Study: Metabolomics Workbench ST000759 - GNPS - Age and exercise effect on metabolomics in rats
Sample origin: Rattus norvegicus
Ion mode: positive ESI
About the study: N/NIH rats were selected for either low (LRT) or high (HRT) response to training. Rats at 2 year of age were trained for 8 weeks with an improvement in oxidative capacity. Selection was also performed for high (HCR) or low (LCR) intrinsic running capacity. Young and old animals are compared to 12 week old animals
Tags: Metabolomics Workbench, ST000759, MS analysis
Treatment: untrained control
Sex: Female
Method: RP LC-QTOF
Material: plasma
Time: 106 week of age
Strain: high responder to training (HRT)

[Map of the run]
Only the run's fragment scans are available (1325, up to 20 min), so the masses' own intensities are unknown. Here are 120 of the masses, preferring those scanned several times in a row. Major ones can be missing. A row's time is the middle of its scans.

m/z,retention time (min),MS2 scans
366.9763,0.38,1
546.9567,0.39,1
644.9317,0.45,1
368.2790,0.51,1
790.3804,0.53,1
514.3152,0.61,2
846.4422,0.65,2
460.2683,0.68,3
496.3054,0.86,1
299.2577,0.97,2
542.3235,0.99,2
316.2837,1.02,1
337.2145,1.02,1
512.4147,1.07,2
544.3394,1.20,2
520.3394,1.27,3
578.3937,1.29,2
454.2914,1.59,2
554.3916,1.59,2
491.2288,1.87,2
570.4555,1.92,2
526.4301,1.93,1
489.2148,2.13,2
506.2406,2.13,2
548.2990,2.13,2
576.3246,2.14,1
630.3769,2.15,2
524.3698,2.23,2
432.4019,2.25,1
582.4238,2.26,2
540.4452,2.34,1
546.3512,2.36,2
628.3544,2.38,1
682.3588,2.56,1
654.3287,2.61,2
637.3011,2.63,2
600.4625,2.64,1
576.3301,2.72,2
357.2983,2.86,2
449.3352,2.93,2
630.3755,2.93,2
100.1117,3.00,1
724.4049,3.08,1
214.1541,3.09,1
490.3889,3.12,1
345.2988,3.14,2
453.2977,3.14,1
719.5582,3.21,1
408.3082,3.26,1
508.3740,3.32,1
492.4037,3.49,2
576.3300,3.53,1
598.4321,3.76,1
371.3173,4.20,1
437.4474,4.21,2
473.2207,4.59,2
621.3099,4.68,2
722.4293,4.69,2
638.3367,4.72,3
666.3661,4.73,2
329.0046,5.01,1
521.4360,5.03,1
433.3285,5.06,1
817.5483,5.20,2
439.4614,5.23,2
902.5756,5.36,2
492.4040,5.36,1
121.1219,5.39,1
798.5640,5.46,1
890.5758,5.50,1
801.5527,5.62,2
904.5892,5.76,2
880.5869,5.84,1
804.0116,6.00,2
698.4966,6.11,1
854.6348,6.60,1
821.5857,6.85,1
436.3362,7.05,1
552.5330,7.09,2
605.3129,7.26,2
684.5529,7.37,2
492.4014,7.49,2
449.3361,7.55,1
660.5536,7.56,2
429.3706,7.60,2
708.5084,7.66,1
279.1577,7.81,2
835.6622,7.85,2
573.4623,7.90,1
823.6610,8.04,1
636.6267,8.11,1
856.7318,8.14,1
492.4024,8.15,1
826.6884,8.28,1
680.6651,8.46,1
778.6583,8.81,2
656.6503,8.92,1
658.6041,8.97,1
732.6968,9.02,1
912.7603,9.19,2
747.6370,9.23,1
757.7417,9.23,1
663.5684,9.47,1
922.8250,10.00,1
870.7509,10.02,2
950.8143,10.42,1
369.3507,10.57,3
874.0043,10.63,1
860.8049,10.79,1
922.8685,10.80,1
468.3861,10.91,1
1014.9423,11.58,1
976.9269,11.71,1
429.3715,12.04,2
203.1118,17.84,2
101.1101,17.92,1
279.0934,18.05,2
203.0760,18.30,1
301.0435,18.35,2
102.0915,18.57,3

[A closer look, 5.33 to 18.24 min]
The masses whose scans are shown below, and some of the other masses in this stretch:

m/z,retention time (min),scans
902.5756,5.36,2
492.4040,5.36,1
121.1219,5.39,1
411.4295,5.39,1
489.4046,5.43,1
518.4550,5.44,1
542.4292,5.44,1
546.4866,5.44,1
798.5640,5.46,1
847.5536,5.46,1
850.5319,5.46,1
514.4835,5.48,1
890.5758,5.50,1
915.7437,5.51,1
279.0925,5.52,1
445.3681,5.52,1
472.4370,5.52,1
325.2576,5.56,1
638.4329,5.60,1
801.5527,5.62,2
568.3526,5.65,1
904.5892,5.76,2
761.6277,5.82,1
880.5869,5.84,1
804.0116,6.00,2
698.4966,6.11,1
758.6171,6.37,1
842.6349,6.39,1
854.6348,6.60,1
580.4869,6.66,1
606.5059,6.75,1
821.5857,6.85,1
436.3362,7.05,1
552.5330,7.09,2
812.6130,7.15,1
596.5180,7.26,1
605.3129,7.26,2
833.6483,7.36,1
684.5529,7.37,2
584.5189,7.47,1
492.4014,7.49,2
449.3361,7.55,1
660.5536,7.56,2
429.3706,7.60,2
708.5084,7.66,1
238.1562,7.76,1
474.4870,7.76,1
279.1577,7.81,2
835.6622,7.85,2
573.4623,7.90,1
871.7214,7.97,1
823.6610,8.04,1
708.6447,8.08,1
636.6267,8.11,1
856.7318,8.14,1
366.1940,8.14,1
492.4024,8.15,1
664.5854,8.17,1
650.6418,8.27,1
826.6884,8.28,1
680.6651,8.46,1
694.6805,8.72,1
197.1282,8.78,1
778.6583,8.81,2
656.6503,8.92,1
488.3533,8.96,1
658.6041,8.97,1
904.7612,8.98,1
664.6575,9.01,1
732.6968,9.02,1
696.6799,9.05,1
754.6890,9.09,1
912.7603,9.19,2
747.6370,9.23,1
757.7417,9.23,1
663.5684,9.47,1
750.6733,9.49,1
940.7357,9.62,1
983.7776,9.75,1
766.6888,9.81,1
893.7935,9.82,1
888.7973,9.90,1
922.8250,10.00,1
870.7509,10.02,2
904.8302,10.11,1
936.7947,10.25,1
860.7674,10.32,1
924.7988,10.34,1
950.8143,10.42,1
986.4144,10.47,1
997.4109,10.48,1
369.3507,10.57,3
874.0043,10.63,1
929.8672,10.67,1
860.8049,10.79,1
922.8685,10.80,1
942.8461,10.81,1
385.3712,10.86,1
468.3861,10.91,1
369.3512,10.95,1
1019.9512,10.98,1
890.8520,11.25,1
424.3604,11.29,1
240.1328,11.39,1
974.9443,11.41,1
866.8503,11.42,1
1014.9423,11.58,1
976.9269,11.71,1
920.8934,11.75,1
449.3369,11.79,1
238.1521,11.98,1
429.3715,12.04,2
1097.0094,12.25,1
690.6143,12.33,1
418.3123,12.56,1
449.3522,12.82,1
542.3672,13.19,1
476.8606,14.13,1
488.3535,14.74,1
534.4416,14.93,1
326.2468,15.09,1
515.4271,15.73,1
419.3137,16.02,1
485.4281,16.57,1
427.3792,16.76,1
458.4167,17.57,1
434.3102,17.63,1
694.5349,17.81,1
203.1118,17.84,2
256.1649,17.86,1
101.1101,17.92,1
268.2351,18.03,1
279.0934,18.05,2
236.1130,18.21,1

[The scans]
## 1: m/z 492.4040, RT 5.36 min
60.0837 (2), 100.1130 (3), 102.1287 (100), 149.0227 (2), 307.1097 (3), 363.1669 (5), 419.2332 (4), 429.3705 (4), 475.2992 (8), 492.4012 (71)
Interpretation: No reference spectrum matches. Formula candidates: C30H54NO4+, score 0.64. If right, neutral C30H53NO4, [M+H]+. Fragments with one fitting formula: 102.1287 C6H16N+.

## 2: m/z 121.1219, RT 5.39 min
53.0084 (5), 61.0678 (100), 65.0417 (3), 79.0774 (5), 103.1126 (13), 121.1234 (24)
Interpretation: Best ion formula, uncertain: C6H17O2+. Some main peaks are unassigned, so the spectrum may be mixed.

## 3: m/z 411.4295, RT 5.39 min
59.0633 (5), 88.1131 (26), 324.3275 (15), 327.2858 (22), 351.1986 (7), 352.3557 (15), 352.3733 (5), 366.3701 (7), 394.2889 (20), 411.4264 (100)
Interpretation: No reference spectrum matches. No confident formula. Fragments with one fitting formula: 88.1131 C5H14N+.

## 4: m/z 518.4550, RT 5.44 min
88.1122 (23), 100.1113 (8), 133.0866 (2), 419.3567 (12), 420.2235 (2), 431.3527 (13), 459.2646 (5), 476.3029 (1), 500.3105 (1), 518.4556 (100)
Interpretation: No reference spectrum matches. Formula candidates: C33H60NO3+, score 0.77. If right, neutral C33H59NO3, [M+H]+. Under C33H60NO3+: fragments: 431.3527 C28H47O3+, 100.1113 C6H14N+, 88.1122 C5H14N+.

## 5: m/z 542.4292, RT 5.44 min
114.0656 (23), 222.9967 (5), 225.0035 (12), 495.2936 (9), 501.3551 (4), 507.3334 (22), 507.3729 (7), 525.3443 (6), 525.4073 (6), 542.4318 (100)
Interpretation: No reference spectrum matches. No confident formula. Neutral losses: NH3 to 525.4073. Fragments with one fitting formula: 114.0656 C4H8N3O+.

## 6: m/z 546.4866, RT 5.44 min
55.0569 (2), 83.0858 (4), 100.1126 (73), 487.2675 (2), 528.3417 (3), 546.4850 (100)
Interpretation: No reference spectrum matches. Formula candidates: C35H64NO3+, score 0.57. If right, neutral C35H63NO3, [M+H]+. Fragments with one fitting formula: 100.1126 C6H14N+.

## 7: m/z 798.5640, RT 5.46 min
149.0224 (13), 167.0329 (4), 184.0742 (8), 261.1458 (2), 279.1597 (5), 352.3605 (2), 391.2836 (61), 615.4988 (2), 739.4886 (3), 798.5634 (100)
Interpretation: Tentatively the lipid PC 36:4;O (C44H80NO9P, [M+H]+). This scan alone may not settle the call.

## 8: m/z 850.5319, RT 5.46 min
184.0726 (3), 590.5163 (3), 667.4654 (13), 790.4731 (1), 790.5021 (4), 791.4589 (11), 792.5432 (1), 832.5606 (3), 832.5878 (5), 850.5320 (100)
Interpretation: C48H78NNaO8P+; most likely C48H78NO8P as [M+Na]+. No structure assigned.

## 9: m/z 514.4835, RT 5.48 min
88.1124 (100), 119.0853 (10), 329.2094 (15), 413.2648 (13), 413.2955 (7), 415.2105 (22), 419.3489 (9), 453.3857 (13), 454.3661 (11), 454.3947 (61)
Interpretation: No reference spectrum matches. No confident formula. Fragments with one fitting formula: 119.0853 C9H11+, 88.1124 C5H14N+.

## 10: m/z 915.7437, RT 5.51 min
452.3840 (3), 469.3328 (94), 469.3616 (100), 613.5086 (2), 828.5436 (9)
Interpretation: Best ion formula, uncertain: C58H100NaO6+. This scan alone may not settle the call.

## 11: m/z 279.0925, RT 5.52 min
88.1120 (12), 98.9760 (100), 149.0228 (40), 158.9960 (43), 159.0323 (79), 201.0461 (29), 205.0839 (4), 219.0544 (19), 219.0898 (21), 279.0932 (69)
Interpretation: The ion is C18H16OP+. Some main peaks are unassigned, so the spectrum may be mixed.

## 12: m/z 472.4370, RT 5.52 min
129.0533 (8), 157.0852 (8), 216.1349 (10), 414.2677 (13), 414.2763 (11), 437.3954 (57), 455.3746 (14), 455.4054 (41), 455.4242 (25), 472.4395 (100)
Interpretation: Best ion formula, uncertain: C28H58NO4+. This scan alone may not settle the call.

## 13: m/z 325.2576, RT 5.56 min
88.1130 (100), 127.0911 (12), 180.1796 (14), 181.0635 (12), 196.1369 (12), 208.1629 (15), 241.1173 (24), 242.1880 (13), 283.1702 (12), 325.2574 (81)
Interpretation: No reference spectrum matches. No confident formula. Fragments with one fitting formula: 88.1130 C5H14N+.

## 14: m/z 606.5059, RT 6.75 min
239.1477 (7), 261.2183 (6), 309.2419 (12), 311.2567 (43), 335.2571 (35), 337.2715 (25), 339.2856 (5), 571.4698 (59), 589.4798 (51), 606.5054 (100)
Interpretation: Level 3: DG 34:4 | C37H64O5 | [M+NH4]+.

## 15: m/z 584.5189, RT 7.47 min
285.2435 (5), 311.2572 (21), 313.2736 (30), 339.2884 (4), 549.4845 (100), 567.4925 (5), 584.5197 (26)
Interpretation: The ion is C35H70NO5+.

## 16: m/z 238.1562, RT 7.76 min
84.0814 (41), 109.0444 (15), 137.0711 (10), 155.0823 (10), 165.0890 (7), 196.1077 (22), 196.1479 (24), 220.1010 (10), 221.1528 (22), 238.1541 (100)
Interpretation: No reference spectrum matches. No confident formula. Neutral losses: C2H2O to 196.1479. Fragments with one fitting formula: 84.0814 C5H10N+.

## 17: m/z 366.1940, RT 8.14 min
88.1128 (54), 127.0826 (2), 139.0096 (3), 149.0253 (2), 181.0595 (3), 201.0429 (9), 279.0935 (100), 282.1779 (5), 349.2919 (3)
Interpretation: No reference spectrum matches. Formula candidates: C25H24N3+, score 0.09. Fragments with one fitting formula: 88.1128 C5H14N+.

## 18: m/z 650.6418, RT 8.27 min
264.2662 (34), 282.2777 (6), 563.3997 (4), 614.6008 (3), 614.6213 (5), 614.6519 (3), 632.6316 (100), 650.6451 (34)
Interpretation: Peaks explained: 632.6316 C42H82NO2+, 614.6213 C42H80NO+, 282.2777 C18H36NO+. Tentatively the lipid Cer 42:1;O2 (C42H83NO3, [M+H]+).

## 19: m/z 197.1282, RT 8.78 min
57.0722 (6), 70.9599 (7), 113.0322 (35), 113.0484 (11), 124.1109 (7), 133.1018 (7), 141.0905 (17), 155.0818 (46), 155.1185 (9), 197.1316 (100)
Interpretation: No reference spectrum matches. No confident formula. Neutral losses: C2H2O to 155.1185, C3H6 to 155.0818. Fragments with one fitting formula: 155.1185 C8H15N2O+.

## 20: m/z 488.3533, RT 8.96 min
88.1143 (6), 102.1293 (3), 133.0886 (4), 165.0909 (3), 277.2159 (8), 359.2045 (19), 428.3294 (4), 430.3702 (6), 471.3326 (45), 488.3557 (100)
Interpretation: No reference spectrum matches. Formula candidates: C30H50NO2S+, score 0.60. If right, neutral C30H49NO2S, [M+H]+.

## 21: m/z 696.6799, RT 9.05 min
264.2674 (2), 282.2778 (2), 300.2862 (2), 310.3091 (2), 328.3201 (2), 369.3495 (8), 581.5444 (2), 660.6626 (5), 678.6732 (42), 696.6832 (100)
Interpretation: Tentatively the lipid Cer 44:0;O3 (C44H89NO4, [M+H]+).

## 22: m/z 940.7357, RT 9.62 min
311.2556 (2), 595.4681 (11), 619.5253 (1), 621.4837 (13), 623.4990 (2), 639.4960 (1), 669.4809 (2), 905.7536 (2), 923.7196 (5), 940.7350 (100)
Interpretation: The ion is C61H98NO6+. This scan alone may not settle the call.

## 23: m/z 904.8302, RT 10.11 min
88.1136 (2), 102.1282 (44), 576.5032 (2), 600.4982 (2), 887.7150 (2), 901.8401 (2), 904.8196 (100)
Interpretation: Best ion formula, uncertain: C57H110NO6+. This scan alone may not settle the call.

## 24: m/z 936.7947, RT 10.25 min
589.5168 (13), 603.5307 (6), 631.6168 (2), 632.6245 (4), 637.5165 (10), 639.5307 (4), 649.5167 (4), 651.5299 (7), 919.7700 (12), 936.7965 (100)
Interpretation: [M+NH4]+ of TG 57:7, C60H102O6 (rule-based lipid annotation). Only the total of carbons and double bonds is known.

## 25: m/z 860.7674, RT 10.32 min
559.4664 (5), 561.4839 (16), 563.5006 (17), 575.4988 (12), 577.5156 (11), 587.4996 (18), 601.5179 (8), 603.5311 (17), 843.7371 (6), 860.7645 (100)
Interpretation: Assigned product ions: 601.5179 C39H69O4+, 563.5006 C36H67O4+. Precursor ion composition C54H102NO6+; no structure assigned.

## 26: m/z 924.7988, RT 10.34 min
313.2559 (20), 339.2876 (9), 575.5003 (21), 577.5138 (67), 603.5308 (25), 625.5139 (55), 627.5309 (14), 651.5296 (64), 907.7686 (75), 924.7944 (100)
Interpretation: Level 4: C59H106NO6+.

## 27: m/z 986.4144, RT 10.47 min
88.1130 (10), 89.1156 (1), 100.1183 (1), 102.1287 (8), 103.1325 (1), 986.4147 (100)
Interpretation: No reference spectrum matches. No confident formula. Fragments with one fitting formula: 102.1287 C6H16N+, 88.1130 C5H14N+.

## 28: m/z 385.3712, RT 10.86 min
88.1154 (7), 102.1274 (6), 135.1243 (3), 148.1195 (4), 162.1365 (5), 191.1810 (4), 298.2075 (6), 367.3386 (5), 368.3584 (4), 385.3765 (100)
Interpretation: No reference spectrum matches. No confident formula. Fragments with one fitting formula: 102.1274 C6H16N+.

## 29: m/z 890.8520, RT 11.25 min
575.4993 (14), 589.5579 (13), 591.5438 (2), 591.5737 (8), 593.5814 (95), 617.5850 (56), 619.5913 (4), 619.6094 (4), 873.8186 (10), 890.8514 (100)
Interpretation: The ion is C57H112NO5+.

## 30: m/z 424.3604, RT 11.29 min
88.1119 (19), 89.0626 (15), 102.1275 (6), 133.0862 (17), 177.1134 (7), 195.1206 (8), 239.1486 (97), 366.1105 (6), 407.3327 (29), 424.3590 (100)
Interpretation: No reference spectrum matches. No confident formula. Fragments with one fitting formula: 102.1275 C6H16N+, 88.1119 C5H14N+.

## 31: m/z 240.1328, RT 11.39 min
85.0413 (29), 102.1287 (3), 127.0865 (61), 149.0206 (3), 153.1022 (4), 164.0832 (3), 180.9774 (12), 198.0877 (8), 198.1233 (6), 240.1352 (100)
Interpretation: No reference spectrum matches. No confident formula. Neutral losses: C2H2O to 198.1233, C3H6 to 198.0877.

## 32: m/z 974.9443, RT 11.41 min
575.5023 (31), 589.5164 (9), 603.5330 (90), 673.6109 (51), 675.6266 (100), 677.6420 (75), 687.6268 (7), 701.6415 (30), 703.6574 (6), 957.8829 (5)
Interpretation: Best ion formula, uncertain: C63H124NO5+.

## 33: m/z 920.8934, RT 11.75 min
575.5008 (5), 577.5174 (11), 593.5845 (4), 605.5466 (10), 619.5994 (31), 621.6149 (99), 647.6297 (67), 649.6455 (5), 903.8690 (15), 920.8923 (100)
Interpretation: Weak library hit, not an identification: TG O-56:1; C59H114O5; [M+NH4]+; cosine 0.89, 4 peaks. No confident formula. Neutral losses: NH3 to 903.8690.

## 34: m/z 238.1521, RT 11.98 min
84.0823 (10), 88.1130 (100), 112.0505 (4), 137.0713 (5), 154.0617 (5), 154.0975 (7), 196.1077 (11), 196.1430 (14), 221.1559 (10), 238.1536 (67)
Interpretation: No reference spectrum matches. No confident formula. Neutral losses: C2H2O to 196.1430. Fragments with one fitting formula: 88.1130 C5H14N+.

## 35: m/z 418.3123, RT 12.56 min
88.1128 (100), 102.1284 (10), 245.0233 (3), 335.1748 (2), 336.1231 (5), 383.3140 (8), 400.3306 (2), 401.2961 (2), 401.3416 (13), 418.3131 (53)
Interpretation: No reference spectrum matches. No confident formula. Fragments with one fitting formula: 102.1284 C6H16N+, 88.1128 C5H14N+.

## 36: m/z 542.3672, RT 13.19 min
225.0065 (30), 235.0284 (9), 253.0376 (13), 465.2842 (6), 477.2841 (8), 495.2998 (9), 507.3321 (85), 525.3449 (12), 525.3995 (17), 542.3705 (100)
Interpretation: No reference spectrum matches. No confident formula. Neutral losses: NH3 to 525.3449, H2O + NH3 to 507.3321.

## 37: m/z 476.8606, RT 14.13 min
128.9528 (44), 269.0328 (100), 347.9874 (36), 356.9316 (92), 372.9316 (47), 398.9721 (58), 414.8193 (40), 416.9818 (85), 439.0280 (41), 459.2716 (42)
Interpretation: Reads as inorganic or metal-containing ion.

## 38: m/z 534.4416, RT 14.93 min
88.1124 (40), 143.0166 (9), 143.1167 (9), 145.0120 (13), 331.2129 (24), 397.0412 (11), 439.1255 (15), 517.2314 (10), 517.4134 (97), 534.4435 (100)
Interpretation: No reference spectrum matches. Formula candidates: C35H56N3O+, score 0.17. Fragments with one fitting formula: 88.1124 C5H14N+.

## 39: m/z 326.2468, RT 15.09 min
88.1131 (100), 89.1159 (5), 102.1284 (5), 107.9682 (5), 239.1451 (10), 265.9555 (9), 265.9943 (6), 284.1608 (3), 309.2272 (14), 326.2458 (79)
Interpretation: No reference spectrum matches. Formula candidates: C22H32NO+, score 0.25. Fragments with one fitting formula: 88.1131 C5H14N+.

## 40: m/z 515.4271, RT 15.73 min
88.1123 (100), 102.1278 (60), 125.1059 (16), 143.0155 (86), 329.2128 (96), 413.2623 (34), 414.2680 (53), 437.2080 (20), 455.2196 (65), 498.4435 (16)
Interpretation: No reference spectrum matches. No confident formula. Fragments with one fitting formula: 102.1278 C6H16N+, 88.1123 C5H14N+.

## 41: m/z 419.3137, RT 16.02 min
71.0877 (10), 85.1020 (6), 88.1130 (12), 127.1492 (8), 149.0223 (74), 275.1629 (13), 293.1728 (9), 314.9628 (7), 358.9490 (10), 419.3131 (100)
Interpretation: The ion is C26H43O4+.

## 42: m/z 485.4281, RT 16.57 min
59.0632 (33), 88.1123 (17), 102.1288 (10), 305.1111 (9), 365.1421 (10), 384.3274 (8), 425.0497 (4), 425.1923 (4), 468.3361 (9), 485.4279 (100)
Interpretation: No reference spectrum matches. No confident formula. Fragments with one fitting formula: 102.1288 C6H16N+, 88.1123 C5H14N+.

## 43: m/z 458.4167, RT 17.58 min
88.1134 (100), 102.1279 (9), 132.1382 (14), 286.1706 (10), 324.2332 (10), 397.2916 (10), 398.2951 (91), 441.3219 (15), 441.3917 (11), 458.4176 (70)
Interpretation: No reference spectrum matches. No confident formula. Neutral losses: NH3 to 441.3917. Fragments with one fitting formula: 132.1382 C7H18NO+, 102.1279 C6H16N+.

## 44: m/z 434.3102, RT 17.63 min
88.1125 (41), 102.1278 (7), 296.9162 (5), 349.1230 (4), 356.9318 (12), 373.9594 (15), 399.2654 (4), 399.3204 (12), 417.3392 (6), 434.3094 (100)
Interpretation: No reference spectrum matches. No confident formula. Fragments with one fitting formula: 102.1278 C6H16N+, 88.1125 C5H14N+.

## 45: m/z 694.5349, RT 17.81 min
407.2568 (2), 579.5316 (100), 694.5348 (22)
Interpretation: Best ion formula, uncertain: C37H77NO8P+.

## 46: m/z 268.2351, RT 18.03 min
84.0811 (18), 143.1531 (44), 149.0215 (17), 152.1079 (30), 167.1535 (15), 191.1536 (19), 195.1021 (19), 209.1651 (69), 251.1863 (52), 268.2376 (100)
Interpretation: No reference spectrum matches. No confident formula.

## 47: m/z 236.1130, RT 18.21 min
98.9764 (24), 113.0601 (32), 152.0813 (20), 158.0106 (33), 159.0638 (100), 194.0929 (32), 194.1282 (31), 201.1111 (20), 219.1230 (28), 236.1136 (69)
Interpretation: Best ion formula, uncertain: C9H18NO6+. This spectrum alone may not be enough to confirm it.

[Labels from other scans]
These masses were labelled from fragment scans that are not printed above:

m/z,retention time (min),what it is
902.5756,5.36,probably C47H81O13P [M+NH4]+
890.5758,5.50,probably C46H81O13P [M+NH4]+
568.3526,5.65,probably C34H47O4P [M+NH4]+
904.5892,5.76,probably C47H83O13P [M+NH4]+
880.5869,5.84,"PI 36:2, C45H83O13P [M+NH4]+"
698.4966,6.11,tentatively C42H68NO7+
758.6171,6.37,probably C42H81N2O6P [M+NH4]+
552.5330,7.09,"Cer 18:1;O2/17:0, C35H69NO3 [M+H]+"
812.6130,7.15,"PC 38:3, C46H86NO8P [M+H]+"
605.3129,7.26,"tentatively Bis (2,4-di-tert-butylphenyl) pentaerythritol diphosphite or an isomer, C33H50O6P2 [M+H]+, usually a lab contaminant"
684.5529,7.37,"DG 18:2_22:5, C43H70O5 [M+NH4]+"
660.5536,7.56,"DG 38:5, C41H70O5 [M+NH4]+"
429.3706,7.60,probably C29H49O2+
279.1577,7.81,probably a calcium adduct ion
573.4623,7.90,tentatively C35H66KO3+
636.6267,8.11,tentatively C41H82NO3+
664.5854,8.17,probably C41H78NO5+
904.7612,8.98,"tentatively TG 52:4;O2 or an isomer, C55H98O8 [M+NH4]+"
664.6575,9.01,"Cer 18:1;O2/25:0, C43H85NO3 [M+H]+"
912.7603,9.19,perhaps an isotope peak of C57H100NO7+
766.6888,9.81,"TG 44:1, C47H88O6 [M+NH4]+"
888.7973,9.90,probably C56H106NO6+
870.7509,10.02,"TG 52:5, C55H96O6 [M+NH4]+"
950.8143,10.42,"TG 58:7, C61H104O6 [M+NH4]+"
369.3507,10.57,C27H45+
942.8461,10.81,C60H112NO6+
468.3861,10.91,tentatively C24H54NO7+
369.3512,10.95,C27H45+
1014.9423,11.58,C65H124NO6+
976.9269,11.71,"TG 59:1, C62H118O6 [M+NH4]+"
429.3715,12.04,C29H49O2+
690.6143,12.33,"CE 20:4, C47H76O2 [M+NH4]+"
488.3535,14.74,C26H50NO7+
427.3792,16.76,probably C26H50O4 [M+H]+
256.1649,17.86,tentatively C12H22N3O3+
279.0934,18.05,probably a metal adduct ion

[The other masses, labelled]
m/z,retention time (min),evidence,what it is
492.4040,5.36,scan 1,unlabelled
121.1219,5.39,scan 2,tentatively C6H17O2+ (the spectrum may be mixed)
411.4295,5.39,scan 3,unlabelled
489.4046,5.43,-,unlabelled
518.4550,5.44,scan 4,unlabelled
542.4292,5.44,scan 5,unlabelled
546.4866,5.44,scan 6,unlabelled
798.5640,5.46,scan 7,"tentatively PC 36:4;O, C44H80NO9P [M+H]+"
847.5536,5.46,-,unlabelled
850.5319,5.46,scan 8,probably C48H78NO8P [M+Na]+
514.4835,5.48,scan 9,unlabelled
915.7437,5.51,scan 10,tentatively C58H100NaO6+
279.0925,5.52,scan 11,probably C18H16OP+ (the spectrum may be mixed)
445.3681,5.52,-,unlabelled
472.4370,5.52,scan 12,tentatively C28H58NO4+
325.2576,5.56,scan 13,unlabelled
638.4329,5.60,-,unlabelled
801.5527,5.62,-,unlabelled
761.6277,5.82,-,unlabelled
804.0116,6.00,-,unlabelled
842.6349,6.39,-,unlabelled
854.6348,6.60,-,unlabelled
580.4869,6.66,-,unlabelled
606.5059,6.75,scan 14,"DG 34:4, C37H64O5 [M+NH4]+"
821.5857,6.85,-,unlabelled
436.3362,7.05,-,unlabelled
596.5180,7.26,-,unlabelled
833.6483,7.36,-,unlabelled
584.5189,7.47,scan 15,probably C35H70NO5+
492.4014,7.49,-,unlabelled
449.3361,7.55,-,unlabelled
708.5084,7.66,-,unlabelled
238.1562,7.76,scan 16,unlabelled
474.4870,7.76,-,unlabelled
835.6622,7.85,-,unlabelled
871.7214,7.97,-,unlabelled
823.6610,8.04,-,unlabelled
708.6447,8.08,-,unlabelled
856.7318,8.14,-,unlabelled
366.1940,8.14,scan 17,unlabelled
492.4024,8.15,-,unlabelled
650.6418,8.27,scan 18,"tentatively Cer 42:1;O2, C42H83NO3 [M+H]+"
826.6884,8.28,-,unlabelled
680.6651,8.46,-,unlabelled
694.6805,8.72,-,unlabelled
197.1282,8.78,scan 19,unlabelled
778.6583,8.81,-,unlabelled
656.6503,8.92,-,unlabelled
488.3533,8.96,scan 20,unlabelled
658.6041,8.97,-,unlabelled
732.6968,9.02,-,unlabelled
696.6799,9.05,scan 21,"tentatively Cer 44:0;O3, C44H89NO4 [M+H]+"
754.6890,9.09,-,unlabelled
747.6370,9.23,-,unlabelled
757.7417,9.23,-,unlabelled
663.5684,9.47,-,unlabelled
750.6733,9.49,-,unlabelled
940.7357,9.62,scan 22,probably C61H98NO6+
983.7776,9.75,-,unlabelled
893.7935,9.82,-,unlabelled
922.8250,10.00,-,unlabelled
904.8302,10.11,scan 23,tentatively C57H110NO6+
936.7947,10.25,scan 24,"TG 57:7, C60H102O6 [M+NH4]+"
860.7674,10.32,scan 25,C54H102NO6+
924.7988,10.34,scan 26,C59H106NO6+
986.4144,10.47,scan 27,unlabelled
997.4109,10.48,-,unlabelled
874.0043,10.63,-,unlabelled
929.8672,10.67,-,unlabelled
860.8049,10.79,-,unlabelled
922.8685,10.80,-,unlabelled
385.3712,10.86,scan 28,unlabelled
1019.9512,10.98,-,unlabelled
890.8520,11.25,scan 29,probably C57H112NO5+
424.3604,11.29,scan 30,unlabelled
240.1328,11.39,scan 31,unlabelled
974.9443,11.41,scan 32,tentatively C63H124NO5+
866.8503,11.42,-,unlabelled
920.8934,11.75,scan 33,unlabelled
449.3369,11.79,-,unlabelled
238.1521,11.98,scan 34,unlabelled
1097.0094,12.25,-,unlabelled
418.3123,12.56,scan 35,unlabelled
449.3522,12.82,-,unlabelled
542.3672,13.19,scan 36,unlabelled
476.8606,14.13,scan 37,probably an inorganic or metal-containing ion
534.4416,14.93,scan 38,unlabelled
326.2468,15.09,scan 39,unlabelled
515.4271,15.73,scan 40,unlabelled
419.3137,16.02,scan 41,probably C26H43O4+
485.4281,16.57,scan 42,unlabelled
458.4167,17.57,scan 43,unlabelled
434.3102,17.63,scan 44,unlabelled
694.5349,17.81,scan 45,tentatively C37H77NO8P+
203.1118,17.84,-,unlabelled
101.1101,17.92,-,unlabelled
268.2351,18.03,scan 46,unlabelled
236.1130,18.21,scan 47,tentatively C9H18NO6+